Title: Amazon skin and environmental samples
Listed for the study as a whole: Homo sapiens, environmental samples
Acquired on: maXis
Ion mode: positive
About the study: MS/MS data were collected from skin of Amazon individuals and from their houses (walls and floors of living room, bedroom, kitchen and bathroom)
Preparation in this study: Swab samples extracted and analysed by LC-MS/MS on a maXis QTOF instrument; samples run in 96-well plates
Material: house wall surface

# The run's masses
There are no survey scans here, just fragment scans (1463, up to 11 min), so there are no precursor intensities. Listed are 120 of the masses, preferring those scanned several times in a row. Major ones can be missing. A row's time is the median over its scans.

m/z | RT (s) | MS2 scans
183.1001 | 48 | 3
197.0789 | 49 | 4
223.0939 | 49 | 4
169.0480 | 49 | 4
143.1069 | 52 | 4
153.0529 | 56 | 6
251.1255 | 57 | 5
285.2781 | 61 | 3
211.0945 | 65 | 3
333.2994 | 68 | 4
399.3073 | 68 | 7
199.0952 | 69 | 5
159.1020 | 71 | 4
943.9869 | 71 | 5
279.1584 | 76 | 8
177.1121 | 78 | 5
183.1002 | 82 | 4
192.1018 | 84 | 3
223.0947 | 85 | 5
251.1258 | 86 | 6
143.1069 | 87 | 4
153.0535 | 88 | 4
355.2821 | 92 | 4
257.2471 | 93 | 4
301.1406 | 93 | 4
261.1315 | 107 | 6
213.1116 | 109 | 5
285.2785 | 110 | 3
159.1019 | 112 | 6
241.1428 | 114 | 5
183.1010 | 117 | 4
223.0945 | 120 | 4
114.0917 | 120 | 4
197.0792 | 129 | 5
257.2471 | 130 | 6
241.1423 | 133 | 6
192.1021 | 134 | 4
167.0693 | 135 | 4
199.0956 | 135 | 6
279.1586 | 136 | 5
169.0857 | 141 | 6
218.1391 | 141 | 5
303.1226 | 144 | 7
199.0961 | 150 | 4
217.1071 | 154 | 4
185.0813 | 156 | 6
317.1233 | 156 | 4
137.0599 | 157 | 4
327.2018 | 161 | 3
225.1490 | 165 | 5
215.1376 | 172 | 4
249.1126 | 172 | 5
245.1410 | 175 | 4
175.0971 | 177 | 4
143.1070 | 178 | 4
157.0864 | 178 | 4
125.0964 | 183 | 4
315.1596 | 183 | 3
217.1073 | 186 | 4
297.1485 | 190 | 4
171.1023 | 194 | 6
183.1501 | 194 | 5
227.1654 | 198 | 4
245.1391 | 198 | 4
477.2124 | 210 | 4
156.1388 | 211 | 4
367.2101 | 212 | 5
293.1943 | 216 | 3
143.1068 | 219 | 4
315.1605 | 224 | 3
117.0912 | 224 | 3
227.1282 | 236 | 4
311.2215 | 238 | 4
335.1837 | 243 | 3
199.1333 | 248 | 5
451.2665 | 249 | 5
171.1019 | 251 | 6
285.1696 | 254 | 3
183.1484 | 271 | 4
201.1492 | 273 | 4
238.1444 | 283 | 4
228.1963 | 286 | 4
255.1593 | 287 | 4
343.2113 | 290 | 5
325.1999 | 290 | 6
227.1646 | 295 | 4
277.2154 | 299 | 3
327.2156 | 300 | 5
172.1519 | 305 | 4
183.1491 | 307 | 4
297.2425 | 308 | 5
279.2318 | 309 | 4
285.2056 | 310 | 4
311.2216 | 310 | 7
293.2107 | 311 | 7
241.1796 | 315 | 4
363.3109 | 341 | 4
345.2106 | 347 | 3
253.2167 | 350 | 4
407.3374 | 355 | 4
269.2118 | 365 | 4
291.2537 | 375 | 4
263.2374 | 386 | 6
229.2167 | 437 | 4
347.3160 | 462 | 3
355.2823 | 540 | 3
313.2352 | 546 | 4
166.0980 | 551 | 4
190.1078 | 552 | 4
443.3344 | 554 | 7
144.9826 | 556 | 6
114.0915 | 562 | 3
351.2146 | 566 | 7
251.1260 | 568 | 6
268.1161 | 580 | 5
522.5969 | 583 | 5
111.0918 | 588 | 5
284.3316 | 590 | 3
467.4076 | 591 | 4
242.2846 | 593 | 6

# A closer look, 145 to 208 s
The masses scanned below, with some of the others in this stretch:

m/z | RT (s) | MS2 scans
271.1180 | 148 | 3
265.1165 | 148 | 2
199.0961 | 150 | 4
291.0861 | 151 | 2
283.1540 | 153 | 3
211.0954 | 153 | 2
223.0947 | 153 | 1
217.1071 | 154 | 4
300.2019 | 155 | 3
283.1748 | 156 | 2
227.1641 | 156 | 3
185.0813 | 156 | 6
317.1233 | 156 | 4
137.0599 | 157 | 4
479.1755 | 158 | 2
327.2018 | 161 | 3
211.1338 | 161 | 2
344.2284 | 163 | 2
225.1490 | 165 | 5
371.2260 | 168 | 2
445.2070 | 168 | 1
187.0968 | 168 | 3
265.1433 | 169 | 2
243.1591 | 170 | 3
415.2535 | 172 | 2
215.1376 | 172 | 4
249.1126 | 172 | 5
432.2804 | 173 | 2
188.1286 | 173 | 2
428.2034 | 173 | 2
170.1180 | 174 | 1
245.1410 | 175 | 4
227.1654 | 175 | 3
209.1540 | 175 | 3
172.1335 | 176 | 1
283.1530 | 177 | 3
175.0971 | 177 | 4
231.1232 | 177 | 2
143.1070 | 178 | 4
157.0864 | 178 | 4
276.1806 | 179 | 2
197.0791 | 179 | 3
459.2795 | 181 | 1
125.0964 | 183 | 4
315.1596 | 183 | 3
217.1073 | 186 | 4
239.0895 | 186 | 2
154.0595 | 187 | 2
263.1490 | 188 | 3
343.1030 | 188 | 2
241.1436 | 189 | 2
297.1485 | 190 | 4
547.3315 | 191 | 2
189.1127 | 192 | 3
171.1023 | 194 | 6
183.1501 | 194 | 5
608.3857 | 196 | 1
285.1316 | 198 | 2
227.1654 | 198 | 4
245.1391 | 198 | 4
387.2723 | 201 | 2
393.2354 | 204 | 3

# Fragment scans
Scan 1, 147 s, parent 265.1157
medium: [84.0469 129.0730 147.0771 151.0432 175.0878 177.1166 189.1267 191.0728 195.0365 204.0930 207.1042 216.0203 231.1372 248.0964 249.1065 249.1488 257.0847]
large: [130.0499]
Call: Fragments with one fitting formula: 130.0499 C5H8NO3+.

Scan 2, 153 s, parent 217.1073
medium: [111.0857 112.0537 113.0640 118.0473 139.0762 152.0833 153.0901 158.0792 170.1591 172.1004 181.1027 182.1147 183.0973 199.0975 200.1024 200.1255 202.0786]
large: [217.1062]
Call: Tentative composition C10H17O5+. Much of the strong signal is not assigned to this ion.

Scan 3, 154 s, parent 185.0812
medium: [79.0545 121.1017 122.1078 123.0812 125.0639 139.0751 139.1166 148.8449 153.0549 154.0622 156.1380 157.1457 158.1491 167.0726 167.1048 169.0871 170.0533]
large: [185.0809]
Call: The ion is C9H13O4+. Possibly formed in the source.

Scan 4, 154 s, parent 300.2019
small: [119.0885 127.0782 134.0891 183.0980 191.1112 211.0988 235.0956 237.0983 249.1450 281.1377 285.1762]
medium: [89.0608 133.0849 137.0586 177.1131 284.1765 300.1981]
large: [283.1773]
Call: The ion is C12H30NO7+. A better scan would help confirm this.

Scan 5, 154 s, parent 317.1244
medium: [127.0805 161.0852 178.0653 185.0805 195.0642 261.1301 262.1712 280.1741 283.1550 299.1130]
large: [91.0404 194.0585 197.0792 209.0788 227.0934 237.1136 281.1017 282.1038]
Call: Tentative composition C14H21O8+. A better scan would help confirm this.

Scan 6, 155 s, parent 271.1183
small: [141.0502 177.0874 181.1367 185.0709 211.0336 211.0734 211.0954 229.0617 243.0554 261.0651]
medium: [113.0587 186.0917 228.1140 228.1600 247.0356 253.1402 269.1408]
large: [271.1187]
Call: Tentative composition C13H19O6+. This spectrum alone may not be enough to confirm it.

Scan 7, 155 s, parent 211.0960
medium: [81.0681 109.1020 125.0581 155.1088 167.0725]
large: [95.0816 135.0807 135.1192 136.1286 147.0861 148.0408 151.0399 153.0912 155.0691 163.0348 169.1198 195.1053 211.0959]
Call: Tentative composition C11H15O4+.

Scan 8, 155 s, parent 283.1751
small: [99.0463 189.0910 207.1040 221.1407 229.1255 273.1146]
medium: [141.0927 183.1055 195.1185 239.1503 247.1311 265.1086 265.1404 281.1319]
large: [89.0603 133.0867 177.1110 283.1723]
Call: Fragments with one fitting formula: 133.0867 C6H13O3+, 89.0603 C4H9O2+. Formula candidates: C12H27O7+, score 0.20. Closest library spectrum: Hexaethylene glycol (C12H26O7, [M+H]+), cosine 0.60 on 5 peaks; too weak to name it.

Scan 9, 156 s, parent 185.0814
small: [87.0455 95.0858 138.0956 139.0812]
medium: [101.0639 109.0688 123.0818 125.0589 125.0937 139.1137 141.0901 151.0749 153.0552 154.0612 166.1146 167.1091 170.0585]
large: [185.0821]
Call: The ion is C9H13O4+. Possibly formed in the source.

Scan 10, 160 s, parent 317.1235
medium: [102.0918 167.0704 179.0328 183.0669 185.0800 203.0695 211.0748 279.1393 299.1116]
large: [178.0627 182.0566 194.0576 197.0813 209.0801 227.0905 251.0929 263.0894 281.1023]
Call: The ion is C14H21O8+. Possibly formed in the source. Confidence 1.00.
Peak assignments: 299.1116 C14H19O7+ (loss of H2O); 281.1023 C14H17O6+ (loss of 2 H2O); 251.0929 C13H15O5+; 227.0905 C11H15O5+ (loss of C3H6O3); 209.0801 C11H13O4+ (loss of C3H8O4); 203.0695 C12H11O3+; 197.0813 C10H13O4+ (loss of C4H8O4); 194.0576 C10H10O4+•; 185.0800 C9H13O4+ (loss of C5H8O4); 182.0566 C9H10O4+•; 178.0627 C10H10O3+•; 167.0704 C9H11O3+ (loss of C5H10O5)

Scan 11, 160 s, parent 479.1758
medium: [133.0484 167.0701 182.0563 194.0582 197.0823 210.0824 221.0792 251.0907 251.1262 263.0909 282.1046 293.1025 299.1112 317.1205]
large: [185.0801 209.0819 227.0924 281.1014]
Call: Tentative: Kelampayoside A (C20H30O13, [M+H]+), COc1cc(OC2OC(COC3OCC(O)(CO)C3O)C(O)C(O)C2O)cc(OC)c1OC, or a close isomer. The isomer 2-[(3,4,5-trihydroxyoxan-2-yl)oxymethyl]-6-(3,4,5-trimethoxyphenoxy)oxane-3,4,5-triol (COc1cc(OC2OC(COC3OCC(O)C(O)C3O)C(O)C(O)C2O)cc(OC)c1OC) fits about as well. Class: Organooxygen compounds.
Peak assignments: 299.1112 C14H19O7+ (loss of C6H12O6); 281.1014 C14H17O6+ (loss of C6H14O7); 263.0909 C14H15O5+; 251.0907 C13H15O5+; 227.0924 C11H15O5+; 209.0819 C11H13O4+; 194.0582 C10H10O4+•; 185.0801 C9H13O4+; 182.0563 C9H10O4+•; 167.0701 C9H11O3+

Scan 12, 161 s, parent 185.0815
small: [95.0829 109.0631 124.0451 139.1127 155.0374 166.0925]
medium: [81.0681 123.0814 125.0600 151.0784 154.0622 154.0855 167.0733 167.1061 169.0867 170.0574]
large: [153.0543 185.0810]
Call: The ion is C9H13O4+. Possibly formed in the source. Confidence 1.00.
Peak assignments: 185.0810 C9H13O4+ precursor; 170.0574 C8H10O4+•; 154.0622 C8H10O3+•; 153.0543 C8H9O3+ (loss of CH4O); 125.0600 C7H9O2+ (loss of C2H4O2); 123.0814 C8H11O+ (loss of CH2O3)

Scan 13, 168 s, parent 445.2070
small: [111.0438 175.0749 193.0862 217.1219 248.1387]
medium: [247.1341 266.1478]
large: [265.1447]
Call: [M+H]+ of C21H32O10; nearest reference CC(C=CC1(O)C2(C)COC1(C)CC(OC1OC(CO)C(O)C(O)C1O)C2)=CC(=O)O, or a close isomer. Class: Prenol lipids.
Peak assignments: 265.1447 C15H21O4+ (loss of C6H12O6); 247.1341 C15H19O3+ (loss of C6H14O7); 217.1219 C14H17O2+; 193.0862 C11H13O3+; 111.0438 C6H7O2+

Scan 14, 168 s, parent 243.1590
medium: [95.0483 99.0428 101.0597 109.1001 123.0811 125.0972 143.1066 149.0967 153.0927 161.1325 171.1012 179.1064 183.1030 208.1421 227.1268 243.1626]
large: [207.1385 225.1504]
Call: Ion C13H23O4+, likely [M+H]+ of C13H22O4; structure open. Confidence 0.91.
Peak assignments: 227.1268 C12H19O4+ (loss of CH4); 207.1385 C13H19O2+ (loss of 2 H2O); 179.1064 C11H15O2+; 171.1012 C9H15O3+ (loss of C4H8O); 161.1325 C12H17+; 149.0967 C10H13O+; 143.1066 C8H15O2+ (loss of C5H8O2); 125.0972 C8H13O+ (loss of C5H10O3); 123.0811 C8H11O+ (loss of C5H12O3); 101.0597 C5H9O2+ (loss of C8H14O2); 95.0483 C6H7O+ (loss of C7H16O3)

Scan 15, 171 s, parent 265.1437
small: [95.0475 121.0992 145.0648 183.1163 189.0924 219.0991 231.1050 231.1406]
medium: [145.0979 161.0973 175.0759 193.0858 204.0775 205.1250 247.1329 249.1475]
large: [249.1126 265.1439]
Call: The ion is C15H21O4+. Confidence 0.99.
Peak assignments: 265.1439 C15H21O4+ precursor; 249.1126 C14H17O4+ (loss of CH4); 247.1329 C15H19O3+ (loss of H2O); 204.0775 C12H12O3+•; 193.0858 C11H13O3+ (loss of C4H8O); 183.1163 C14H15+; 175.0759 C11H11O2+ (loss of C4H10O2); 145.0648 C10H9O+ (loss of C5H12O3)

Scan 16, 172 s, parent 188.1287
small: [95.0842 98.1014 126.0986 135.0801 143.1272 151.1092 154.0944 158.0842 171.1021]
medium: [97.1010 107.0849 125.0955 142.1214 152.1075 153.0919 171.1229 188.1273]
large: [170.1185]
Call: Ion C9H18NO3+, likely [M+H]+ of C9H17NO3; structure open. Confidence 0.93. Likely class: Fatty Acyls.
Peak assignments: 188.1273 C9H18NO3+ precursor; 171.1021 C9H15O3+ (loss of NH3); 170.1185 C9H16NO2+ (loss of H2O); 153.0919 C9H13O2+ (loss of H2O + NH3); 152.1075 C9H14NO+ (loss of 2 H2O); 135.0801 C9H11O+ (loss of 2 H2O + NH3); 125.0955 C8H13O+ (loss of CH5NO2); 107.0849 C8H11+; 97.1010 C7H13+ (loss of C2H5NO3)
Ranked candidates for C9H17NO3 [M+H]+: 9-amino-9-oxononanoic acid, NC(=O)CCCCCCCC(=O)O 0.52; 8-amino-7-oxononanoic acid, CC(N)C(=O)CCCCCC(=O)O 0.07; 8-amino-2-methyl-8-oxooctanoic acid, CC(CCCCCC(N)=O)C(=O)O 0.05; other 0.36

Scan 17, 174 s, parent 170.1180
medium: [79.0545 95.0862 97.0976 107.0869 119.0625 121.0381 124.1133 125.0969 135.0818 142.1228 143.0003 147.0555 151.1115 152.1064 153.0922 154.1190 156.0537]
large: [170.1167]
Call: The ion is C9H16NO2+. A better scan would help confirm this.

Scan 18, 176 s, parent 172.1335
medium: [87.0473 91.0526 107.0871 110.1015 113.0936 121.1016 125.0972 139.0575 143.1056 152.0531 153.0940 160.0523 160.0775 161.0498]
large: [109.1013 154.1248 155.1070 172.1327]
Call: Ion C9H18NO2+, likely [M+H]+ of C9H17NO2; structure open.

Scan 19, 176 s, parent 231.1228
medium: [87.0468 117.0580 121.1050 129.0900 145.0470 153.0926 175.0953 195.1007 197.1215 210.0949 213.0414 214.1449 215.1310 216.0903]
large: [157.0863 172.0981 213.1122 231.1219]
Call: Tentative composition C11H19O5+. Much of the strong signal is not assigned to this ion.

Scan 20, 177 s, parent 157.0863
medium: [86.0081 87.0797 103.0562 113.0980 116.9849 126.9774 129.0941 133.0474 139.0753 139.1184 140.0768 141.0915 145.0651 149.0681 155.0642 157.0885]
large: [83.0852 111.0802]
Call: The ion is C8H13O3+. Confidence 0.99.
Peak assignments: 139.0753 C8H11O2+ (loss of H2O); 111.0802 C7H11O+ (loss of CH2O2); 87.0797 C5H11O+ (loss of C3H2O2); 83.0852 C6H11+ (loss of C2H2O3)

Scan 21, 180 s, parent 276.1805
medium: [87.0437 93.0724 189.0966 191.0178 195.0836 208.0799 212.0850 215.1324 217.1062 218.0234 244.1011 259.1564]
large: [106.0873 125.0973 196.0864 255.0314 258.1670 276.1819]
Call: Tentative composition C13H26NO5+.

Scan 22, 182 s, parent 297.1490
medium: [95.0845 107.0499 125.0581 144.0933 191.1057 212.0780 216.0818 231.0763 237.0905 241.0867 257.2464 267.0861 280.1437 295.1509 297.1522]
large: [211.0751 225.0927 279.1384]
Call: The ion is C19H21O3+. Confidence 0.98.
Peak assignments: 279.1384 C19H19O2+ (loss of H2O); 241.0867 C15H13O3+ (loss of C4H8); 237.0905 C16H13O2+ (loss of C3H8O); 211.0751 C14H11O2+ (loss of C5H10O); 191.1057 C12H15O2+ (loss of C7H6O); 144.0933 C11H12+•; 107.0499 C7H7O+ (loss of C12H14O2); 95.0845 C7H11+

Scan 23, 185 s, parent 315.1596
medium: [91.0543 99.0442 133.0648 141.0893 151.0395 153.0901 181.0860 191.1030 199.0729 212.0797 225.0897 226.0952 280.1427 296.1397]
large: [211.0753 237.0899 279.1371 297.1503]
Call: The ion is C19H23O4+. Confidence 1.00.
Peak assignments: 297.1503 C19H21O3+ (loss of H2O); 296.1397 C19H20O3+•; 279.1371 C19H19O2+ (loss of 2 H2O); 237.0899 C16H13O2+; 225.0897 C15H13O2+ (loss of C4H10O2); 211.0753 C14H11O2+ (loss of C5H12O2); 181.0860 C10H13O3+ (loss of C9H10O); 153.0901 C9H13O2+ (loss of C10H10O2); 151.0395 C8H7O3+ (loss of C11H16O); 133.0648 C9H9O+ (loss of C10H14O3); 99.0442 C5H7O2+; 91.0543 C7H7+

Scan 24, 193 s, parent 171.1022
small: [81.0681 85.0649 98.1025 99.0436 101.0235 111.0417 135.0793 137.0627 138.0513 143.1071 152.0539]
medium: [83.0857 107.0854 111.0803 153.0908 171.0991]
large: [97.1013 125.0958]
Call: The ion is C9H15O3+. Confidence 0.98.
Peak assignments: 153.0908 C9H13O2+ (loss of H2O); 143.1071 C8H15O2+ (loss of CO); 125.0958 C8H13O+ (loss of CH2O2); 111.0803 C7H11O+ (loss of C2H4O2); 107.0854 C8H11+ (loss of CH2O2 + H2O); 101.0235 C4H5O3+ (loss of C5H10); 99.0436 C5H7O2+ (loss of C4H8O); 97.1013 C7H13+ (loss of C2H2O3); 85.0649 C5H9O+ (loss of C4H6O2); 83.0857 C6H11+ (loss of C3H4O3)

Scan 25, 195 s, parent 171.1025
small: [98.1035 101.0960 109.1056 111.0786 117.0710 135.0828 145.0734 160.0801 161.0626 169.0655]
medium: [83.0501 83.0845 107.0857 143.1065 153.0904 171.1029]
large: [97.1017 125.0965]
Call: The ion is C9H15O3+. Confidence 0.98.
Peak assignments: 171.1029 C9H15O3+ precursor; 153.0904 C9H13O2+ (loss of H2O); 143.1065 C8H15O2+ (loss of CO); 125.0965 C8H13O+ (loss of CH2O2); 107.0857 C8H11+ (loss of CH2O2 + H2O); 101.0960 C6H13O+ (loss of C3H2O2); 97.1017 C7H13+ (loss of C2H2O3); 83.0845 C6H11+ (loss of C3H4O3); 83.0501 C5H7O+ (loss of C4H8O2)

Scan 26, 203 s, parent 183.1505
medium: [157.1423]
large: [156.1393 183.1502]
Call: The ion is C10H19N2O+. Confidence 0.97.
Peak assignments: 183.1502 C10H19N2O+ precursor; 156.1393 C9H18NO+ (loss of HCN)

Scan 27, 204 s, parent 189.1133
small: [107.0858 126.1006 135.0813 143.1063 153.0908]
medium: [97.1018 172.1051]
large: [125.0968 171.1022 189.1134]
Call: Putatively Azelaic acid (C9H16O4, [M+H]+): O=C(O)CCCCCCCC(=O)O Lipid shorthand: FA 9:1;O2. Compound class: Lipids and lipid-like molecules / Fatty Acyls.
Peak assignments: 189.1134 C9H17O4+ precursor; 171.1022 C9H15O3+ (loss of H2O); 153.0908 C9H13O2+ (loss of 2 H2O); 143.1063 C8H15O2+ (loss of CH2O2); 135.0813 C9H11O+ (loss of 3 H2O); 125.0968 C8H13O+ (loss of CH2O2 + H2O); 107.0858 C8H11+; 97.1018 C7H13+ (loss of C2H4O4)

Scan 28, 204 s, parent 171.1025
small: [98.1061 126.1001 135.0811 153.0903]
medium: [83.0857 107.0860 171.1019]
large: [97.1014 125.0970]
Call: Comes out with scan 27, and the two masses fit one molecule, C9H16O4, as [M+H]+ there and [M+H-H2O]+ here. So this ion is probably C9H15O3+.
Peak assignments: 171.1019 C9H15O3+ precursor; 153.0903 C9H13O2+ (loss of H2O); 135.0811 C9H11O+ (loss of 2 H2O); 125.0970 C8H13O+ (loss of CH2O2); 107.0860 C8H11+ (loss of CH2O2 + H2O); 97.1014 C7H13+ (loss of C2H2O3); 83.0857 C6H11+ (loss of C3H4O3)

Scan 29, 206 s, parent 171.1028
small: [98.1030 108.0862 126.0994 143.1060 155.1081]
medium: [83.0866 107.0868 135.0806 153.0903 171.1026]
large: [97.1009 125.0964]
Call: Appears at about the same time as scan 27, and the two masses fit one molecule, C9H16O4, as [M+H]+ there and [M+H-H2O]+ here. So this ion is probably C9H15O3+.
Peak assignments: 171.1026 C9H15O3+ precursor; 153.0903 C9H13O2+ (loss of H2O); 143.1060 C8H15O2+ (loss of CO); 135.0806 C9H11O+ (loss of 2 H2O); 125.0964 C8H13O+ (loss of CH2O2); 97.1009 C7H13+ (loss of C2H2O3); 83.0866 C6H11+ (loss of C3H4O3)

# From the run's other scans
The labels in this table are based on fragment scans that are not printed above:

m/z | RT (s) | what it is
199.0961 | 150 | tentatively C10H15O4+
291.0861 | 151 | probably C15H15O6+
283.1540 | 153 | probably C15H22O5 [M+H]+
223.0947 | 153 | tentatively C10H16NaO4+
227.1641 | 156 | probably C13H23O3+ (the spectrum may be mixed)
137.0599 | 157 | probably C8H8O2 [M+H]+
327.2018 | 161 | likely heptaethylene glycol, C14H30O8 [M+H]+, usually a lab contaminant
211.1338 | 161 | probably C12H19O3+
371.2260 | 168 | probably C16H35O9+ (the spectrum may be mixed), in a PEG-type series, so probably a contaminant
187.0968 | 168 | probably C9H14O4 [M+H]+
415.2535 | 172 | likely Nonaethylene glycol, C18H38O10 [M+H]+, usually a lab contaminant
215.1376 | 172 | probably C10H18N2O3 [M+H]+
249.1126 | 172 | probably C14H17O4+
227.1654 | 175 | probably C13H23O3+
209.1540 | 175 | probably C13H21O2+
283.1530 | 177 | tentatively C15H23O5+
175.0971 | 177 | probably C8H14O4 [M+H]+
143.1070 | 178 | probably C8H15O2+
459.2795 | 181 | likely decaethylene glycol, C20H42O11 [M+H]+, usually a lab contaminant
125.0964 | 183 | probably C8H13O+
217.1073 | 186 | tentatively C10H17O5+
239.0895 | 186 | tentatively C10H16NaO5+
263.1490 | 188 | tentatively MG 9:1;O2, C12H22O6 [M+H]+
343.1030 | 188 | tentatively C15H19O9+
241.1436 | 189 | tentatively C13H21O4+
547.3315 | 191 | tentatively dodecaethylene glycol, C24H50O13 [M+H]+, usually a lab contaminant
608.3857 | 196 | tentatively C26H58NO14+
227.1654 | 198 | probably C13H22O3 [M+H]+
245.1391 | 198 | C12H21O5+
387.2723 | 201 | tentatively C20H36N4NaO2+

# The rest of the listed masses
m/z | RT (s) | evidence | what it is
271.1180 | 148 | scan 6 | tentatively C13H19O6+
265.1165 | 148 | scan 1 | no label
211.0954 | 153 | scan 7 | tentatively C11H15O4+
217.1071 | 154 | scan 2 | tentatively C10H17O5+ (the spectrum may be mixed)
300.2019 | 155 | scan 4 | probably C12H30NO7+
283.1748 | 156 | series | likely an ethoxylated polymer, one of a series 44.026 Da apart in neutral mass
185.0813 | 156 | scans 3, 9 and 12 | probably C9H13O4+
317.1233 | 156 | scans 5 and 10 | tentatively C14H21O8+
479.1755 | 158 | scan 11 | tentatively Kelampayoside A or an isomer, C20H30O13 [M+H]+
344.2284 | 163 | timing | probably [M+NH4]+ of the molecule that gives 327.2018 (likely heptaethylene glycol), usually a lab contaminant
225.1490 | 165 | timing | probably [M+H-H2O]+ of the molecule that gives 243.1591 (C13H22O4)
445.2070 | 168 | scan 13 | tentatively CC(C=CC1(O)C2(C)COC1(C)CC(OC1OC(CO)C(O)C(O)C1O)C2)=CC(=O)O or an isomer, C21H32O10 [M+H]+
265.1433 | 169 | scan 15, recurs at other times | C15H21O4+ (perhaps background, or a peak's tail)
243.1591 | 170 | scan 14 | probably C13H22O4 [M+H]+
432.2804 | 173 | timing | probably [M+NH4]+ of the molecule that gives 415.2535 (likely Nonaethylene glycol), usually a lab contaminant
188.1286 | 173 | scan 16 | probably C9H17NO3 [M+H]+
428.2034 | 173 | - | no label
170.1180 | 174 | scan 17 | probably C9H16NO2+
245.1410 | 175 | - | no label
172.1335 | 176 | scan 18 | probably C9H17NO2 [M+H]+
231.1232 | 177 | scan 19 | tentatively C11H19O5+ (the spectrum may be mixed)
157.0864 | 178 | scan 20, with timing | probably [M+H-H2O]+ of the molecule that gives 175.0971 (C8H14O4)
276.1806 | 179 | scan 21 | tentatively C13H26NO5+
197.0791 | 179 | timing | probably [M+Na]+ of the molecule that gives 175.0971 (C8H14O4)
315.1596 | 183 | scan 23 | C19H23O4+
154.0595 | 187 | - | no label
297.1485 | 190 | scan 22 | C19H21O3+
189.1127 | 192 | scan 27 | putatively Azelaic acid, C9H16O4 [M+H]+
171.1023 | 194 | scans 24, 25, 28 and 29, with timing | probably [M+H-H2O]+ of the molecule that gives 189.1127 (putatively Azelaic acid)
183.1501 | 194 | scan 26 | C10H19N2O+
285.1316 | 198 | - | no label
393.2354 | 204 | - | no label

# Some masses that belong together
- At 161 s, 2 masses probably come from one molecule, likely heptaethylene glycol (C14H30O8), usually a lab contaminant: 327.2018 [M+H]+ and 344.2284 [M+NH4]+.
- At 170 s, 2 masses probably come from one molecule, C13H22O4: 243.1591 [M+H]+ and 225.1490 [M+H-H2O]+.
- At 172 s, 2 masses probably come from one molecule, likely Nonaethylene glycol (C18H38O10), usually a lab contaminant: 415.2535 [M+H]+ and 432.2804 [M+NH4]+.
- At 177 s, 3 masses probably come from one molecule, C8H14O4: 175.0971 [M+H]+, 197.0791 [M+Na]+ and 157.0864 [M+H-H2O]+.
- At 192 s, 2 masses probably come from one molecule, putatively Azelaic acid (C9H16O4): 189.1127 [M+H]+ and 171.1023 [M+H-H2O]+.